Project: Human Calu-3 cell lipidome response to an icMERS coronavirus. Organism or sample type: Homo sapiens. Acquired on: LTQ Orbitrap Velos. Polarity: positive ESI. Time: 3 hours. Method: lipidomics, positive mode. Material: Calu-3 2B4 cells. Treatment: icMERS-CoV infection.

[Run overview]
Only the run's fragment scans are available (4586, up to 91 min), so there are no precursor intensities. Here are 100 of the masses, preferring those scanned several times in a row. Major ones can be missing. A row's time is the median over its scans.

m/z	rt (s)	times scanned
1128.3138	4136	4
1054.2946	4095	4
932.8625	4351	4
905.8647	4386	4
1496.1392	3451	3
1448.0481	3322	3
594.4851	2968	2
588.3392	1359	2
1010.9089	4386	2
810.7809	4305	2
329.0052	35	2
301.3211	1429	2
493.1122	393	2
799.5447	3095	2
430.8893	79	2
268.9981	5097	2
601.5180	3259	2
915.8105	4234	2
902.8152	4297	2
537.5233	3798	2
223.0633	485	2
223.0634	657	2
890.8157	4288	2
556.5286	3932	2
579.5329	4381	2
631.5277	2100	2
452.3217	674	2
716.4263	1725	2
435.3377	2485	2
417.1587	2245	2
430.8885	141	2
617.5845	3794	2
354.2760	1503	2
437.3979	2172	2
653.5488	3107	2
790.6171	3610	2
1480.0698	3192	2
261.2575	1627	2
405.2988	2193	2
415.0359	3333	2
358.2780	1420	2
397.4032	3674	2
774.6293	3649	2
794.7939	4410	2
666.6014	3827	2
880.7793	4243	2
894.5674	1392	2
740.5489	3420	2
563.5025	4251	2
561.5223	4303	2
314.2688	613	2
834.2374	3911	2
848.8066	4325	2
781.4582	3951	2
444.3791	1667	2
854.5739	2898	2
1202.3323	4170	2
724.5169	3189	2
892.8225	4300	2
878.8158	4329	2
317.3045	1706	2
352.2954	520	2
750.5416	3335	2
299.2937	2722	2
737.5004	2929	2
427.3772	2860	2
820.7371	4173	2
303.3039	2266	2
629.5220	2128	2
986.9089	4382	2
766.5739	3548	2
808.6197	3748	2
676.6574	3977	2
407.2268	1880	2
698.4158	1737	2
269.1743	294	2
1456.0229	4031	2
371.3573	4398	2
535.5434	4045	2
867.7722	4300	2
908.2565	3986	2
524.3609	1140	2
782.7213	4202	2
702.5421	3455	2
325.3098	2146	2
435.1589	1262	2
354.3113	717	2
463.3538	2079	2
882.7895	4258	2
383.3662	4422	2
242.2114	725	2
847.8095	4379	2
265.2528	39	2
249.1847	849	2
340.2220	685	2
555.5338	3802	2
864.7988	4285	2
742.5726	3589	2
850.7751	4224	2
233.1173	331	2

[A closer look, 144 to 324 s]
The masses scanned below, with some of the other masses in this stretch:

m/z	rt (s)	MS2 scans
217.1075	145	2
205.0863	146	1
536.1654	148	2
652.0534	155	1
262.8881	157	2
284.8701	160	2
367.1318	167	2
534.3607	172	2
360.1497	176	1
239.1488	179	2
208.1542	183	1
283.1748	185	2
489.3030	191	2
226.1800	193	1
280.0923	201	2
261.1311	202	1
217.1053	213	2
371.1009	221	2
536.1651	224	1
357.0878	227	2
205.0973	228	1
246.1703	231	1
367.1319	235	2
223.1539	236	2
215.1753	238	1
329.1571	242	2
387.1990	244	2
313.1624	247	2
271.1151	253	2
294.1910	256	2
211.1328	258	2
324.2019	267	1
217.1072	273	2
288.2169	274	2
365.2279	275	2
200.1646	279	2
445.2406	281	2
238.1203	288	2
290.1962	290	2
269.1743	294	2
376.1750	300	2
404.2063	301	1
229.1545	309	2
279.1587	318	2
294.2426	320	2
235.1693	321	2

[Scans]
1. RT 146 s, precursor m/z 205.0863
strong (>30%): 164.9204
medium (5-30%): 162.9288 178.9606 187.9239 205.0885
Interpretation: Likely inorganic or metal-containing ion.

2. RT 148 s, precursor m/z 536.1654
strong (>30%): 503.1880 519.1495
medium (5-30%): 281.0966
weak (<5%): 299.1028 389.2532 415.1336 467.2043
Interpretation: Likely siloxane background ion. This scan alone may not settle the call.

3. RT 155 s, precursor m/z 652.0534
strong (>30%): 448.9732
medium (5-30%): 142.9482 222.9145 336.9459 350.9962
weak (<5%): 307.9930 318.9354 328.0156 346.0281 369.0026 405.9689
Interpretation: Likely inorganic or metal-containing ion.

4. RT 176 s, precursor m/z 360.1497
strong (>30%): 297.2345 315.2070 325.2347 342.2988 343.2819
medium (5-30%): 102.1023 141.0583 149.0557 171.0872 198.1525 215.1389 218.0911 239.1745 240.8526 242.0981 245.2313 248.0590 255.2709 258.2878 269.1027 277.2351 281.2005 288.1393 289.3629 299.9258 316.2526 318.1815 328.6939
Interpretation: By mass alone: 171.0872 C6H11N4O2+, 102.1023 C4H12N3+. No confident formula. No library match.

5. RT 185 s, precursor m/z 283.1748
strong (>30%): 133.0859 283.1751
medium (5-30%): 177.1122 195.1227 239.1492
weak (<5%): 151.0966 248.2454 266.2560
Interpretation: Composition C12H27O7+; not identified further. Class: Organooxygen compounds.
Assigned peaks:
- 283.1751: precursor
- 239.1492: C10H23O6+ loss of C2H4O
- 195.1227: C8H19O5+ loss of C4H8O2
- 177.1122: C8H17O4+
- 133.0859: C6H13O3+

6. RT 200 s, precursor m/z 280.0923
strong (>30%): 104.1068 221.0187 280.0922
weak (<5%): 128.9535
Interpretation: Glycero-3-phosphocholine, C[N+](C)(C)CCOP(=O)([O-])OCC(O)CO; C8H20NO6P, [M+Na]+. No standard was run.
Structure candidates for C8H20NO6P [M+Na]+, most likely first:
- Glycero-3-phosphocholine, C[N+](C)(C)CCOP(=O)([O-])OCC(O)CO (0.97)
- none of these (0.03)
Assigned peaks:
- 280.0922: precursor
- 221.0187: C5H11NaO6P+ (*CCOP(=O)([O-])OCC(O)CO)
- 104.1068: C5H14NO+ choline

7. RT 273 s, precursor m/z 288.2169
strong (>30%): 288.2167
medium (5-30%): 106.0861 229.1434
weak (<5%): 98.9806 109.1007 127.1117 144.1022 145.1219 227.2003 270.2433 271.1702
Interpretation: Composition C15H30NO4+; not identified further.
Assigned peaks:
- 288.2167: precursor
- 229.1434: C12H21O4+ loss of C3H9N
- 227.2003: C14H27O2+ loss of CH3NO2
- 144.1022: C7H14NO2+
- 127.1117: C8H15O+
- 106.0861: C4H12NO2+

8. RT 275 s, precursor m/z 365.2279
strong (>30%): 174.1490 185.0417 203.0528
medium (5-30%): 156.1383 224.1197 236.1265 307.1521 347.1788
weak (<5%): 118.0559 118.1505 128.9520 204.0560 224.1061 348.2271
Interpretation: By mass alone: 174.1490 C9H20NO2+, 156.1383 C9H18NO+. No confident formula. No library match.

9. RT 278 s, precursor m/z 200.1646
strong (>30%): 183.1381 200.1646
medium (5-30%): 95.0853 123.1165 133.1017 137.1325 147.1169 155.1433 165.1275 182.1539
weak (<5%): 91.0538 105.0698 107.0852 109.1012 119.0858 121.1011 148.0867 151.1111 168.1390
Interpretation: Composition C11H22NO2+; not identified further.
Assigned peaks:
- 200.1646: precursor
- 183.1381: C11H19O2+ loss of NH3
- 182.1539: C11H20NO+ loss of H2O
- 168.1390: C10H18NO+ loss of CH4O
- 165.1275: C11H17O+ loss of H2O + NH3
- 155.1433: C10H19O+ loss of CH3NO
- 151.1111: C10H15O+
- 147.1169: C11H15+ loss of 2 H2O + NH3
- 137.1325: C10H17+ loss of CH5NO2
- 133.1017: C10H13+
- 123.1165: C9H15+ loss of C2H7NO2
- 121.1011: C9H13+
- 107.0852: C8H11+
- 105.0698: C8H9+
- 95.0853: C7H11+
- 91.0538: C7H7+

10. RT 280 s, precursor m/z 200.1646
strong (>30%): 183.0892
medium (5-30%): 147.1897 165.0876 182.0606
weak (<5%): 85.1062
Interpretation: Composition C11H22NO2+; not identified further. This scan alone may not settle the call. Some main peaks are unassigned, so the spectrum may be mixed.

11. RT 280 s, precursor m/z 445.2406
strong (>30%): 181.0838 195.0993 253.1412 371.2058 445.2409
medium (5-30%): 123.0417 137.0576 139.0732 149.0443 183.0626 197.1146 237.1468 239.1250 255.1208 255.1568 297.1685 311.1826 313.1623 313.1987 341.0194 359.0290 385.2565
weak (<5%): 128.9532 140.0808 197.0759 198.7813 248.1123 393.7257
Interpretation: Tentative composition C20H38NaO9+.
Assigned peaks:
- 445.2409: precursor
- 371.2058: C19H31O7+
- 313.1987: C15H30NaO5+
- 313.1623: C14H26NaO6+
- 311.1826: C15H28NaO5+
- 255.1568: C12H24NaO4+
- 255.1208: C11H20NaO5+
- 253.1412: C12H22NaO4+
- 239.1250: C11H20NaO4+
- 237.1468: C12H22NaO3+
- 197.1146: C9H18NaO3+
- 195.0993: C9H16NaO3+
- 183.0626: C7H12NaO4+
- 181.0838: C8H14NaO3+
- 149.0443: C5H9O5+
- 139.0732: C6H12NaO2+
- 137.0576: C6H10NaO2+
- 123.0417: C5H8NaO2+

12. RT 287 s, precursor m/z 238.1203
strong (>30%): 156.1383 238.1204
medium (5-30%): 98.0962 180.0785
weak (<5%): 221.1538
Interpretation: By mass alone: 156.1383 C9H18NO+, 98.0962 C6H12N+. Formula candidates: C9H21NO4P+ 0.17. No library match.

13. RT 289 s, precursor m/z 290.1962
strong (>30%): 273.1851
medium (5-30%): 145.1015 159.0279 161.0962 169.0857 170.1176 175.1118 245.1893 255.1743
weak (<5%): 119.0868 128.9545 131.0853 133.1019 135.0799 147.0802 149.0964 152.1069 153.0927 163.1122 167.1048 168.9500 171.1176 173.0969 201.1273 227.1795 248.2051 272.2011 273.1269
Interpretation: By mass alone: 170.1176 C9H16NO2+. No confident formula. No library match.

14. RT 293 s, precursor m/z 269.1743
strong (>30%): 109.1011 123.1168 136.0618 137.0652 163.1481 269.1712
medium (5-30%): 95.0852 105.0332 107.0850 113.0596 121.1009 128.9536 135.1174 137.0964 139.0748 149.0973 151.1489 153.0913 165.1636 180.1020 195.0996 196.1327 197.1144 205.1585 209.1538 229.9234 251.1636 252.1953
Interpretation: Mass differences fit C2H4O2 to 209.1538, C6H10O4 to 123.1168. By mass alone: 165.1636 C12H21+, 163.1481 C12H19+, 153.0913 C9H13O2+, 137.0964 C9H13O+, 135.1174 C10H15+, 123.1168 C9H15+, 121.1009 C9H13+, 113.0596 C6H9O2+, 109.1011 C8H13+, 107.0850 C8H11+, 95.0852 C7H11+. No confident formula. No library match.

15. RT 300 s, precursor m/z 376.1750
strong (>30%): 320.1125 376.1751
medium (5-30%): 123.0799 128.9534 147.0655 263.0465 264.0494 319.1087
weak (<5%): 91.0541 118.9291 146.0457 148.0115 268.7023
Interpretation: Tentative composition C20H26NO6+. This scan alone may not settle the call.
Assigned peaks:
- 376.1751: precursor
- 320.1125: C16H18NO6+ loss of C4H8
- 264.0494: C12H10NO6+
- 147.0655: C6H11O4+
- 123.0799: C8H11O+
- 91.0541: C7H7+

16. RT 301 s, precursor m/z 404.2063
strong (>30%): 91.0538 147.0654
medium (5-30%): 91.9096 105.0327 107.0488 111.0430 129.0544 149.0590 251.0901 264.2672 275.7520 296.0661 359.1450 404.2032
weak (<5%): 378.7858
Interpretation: Composition C22H30NO6+; not identified further.
Assigned peaks:
- 404.2032: precursor
- 149.0590: C9H9O2+
- 147.0654: C6H11O4+
- 129.0544: C6H9O3+
- 111.0430: C6H7O2+
- 107.0488: C7H7O+
- 105.0327: C7H5O+
- 91.0538: C7H7+

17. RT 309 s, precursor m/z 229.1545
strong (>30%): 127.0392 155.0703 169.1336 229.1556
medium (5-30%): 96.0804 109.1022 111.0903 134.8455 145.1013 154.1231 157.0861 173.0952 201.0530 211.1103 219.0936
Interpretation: Composition C11H21N2O3+; not identified further. This scan alone may not settle the call.
Assigned peaks:
- 229.1556: precursor
- 169.1336: C9H17N2O+ loss of C2H4O2
- 157.0861: C8H13O3+ loss of C3H8N2
- 155.0703: C8H11O3+ loss of C3H10N2
- 154.1231: C9H16NO+ loss of C2H5NO2
- 127.0392: C6H7O3+
- 96.0804: C6H10N+

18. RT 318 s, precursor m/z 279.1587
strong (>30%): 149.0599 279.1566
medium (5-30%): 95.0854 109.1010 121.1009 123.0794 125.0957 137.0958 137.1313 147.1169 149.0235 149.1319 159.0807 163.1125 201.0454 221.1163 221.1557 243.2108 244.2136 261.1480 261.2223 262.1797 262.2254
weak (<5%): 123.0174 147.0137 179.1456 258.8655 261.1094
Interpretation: Composition C16H23O4+; not identified further.
Structure candidates for C16H22O4 [M+H]+, most likely first:
- Diisobutyl phthalate, CC(C)COC(=O)c1ccccc1C(=O)OCC(C)C (0.04)
- Dibutyl phthalate, CCCCOC(=O)c1ccccc1C(=O)OCCCC (0.03)
- 10-(3,5-dihydroxyphenyl)-6-hydroxydec-9-en-2-one, CC(=O)CCCC(O)CCC=Cc1cc(O)cc(O)c1 (0.03)
- none of these (0.90)
Assigned peaks:
- 279.1566: precursor
- 261.1480: C16H21O3+ loss of H2O
- 221.1163: C13H17O3+ loss of C3H6O
- 163.1125: C11H15O+
- 159.0807: C11H11O+
- 149.1319: C11H17+
- 149.0599: C9H9O2+
- 149.0235: C8H5O3+
- 147.1169: C11H15+
- 137.0958: C9H13O+
- 125.0957: C8H13O+
- 123.0794: C8H11O+
- 121.1009: C9H13+
- 109.1010: C8H13+
- 95.0854: C7H11+

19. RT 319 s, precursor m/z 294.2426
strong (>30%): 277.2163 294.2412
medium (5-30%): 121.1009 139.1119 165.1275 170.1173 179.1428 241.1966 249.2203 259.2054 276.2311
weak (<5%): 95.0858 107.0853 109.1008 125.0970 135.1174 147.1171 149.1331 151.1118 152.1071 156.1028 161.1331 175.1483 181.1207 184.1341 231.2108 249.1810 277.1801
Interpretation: Composition C18H32NO2+; not identified further.
Assigned peaks:
- 294.2412: precursor
- 277.2163: C18H29O2+ loss of NH3
- 276.2311: C18H30NO+ loss of H2O
- 259.2054: C18H27O+ loss of H2O + NH3
- 249.2203: C17H29O+ loss of CH3NO
- 179.1428: C12H19O+
- 175.1483: C13H19+
- 170.1173: C9H16NO2+
- 165.1275: C11H17O+
- 152.1071: C9H14NO+
- 139.1119: C9H15O+
- 135.1174: C10H15+
- 121.1009: C9H13+

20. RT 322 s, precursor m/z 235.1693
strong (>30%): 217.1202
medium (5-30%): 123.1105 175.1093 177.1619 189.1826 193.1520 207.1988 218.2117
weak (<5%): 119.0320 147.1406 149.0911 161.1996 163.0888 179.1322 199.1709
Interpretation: Tentative composition C15H23O2+. This scan alone may not settle the call. Some main peaks are unassigned, so the spectrum may be mixed.

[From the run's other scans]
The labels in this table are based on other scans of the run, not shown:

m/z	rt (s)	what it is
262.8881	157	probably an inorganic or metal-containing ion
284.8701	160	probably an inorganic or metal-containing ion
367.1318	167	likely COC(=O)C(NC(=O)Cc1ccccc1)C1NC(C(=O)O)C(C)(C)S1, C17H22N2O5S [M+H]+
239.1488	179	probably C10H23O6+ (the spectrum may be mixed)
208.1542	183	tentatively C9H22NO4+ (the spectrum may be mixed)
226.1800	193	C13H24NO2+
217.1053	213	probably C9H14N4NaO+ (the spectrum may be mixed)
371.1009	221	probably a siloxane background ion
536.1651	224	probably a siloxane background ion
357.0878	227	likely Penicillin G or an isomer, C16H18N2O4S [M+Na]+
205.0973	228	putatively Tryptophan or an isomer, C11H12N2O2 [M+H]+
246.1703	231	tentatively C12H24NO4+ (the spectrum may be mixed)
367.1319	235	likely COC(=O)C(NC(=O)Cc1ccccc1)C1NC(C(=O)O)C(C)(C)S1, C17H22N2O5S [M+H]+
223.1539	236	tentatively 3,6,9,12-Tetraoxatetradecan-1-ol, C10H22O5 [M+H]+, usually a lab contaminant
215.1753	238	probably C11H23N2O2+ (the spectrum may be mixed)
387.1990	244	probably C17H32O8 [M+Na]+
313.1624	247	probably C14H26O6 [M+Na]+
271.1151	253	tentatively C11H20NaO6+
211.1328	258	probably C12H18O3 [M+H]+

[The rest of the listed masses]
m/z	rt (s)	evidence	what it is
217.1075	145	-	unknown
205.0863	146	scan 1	probably an inorganic or metal-containing ion
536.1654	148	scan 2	probably a siloxane background ion
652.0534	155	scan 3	probably an inorganic or metal-containing ion
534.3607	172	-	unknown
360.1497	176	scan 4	unknown
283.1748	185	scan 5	C12H27O7+
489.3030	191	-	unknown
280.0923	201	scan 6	Glycero-3-phosphocholine, C8H20NO6P [M+Na]+
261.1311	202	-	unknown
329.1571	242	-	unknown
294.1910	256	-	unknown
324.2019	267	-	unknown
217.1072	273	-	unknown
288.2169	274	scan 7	C15H30NO4+
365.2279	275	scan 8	unknown
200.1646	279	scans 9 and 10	C11H22NO2+
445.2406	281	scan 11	tentatively C20H38NaO9+
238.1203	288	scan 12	unknown
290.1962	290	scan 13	unknown
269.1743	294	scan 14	unknown
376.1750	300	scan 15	tentatively C20H26NO6+
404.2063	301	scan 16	C22H30NO6+
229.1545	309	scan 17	probably C11H21N2O3+
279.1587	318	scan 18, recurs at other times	C16H23O4+ (perhaps background, or a peak's tail)
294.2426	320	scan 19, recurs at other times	C18H32NO2+ (perhaps background, or a peak's tail)
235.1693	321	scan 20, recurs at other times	tentatively C15H23O2+ (the spectrum may be mixed) (perhaps background, or a peak's tail)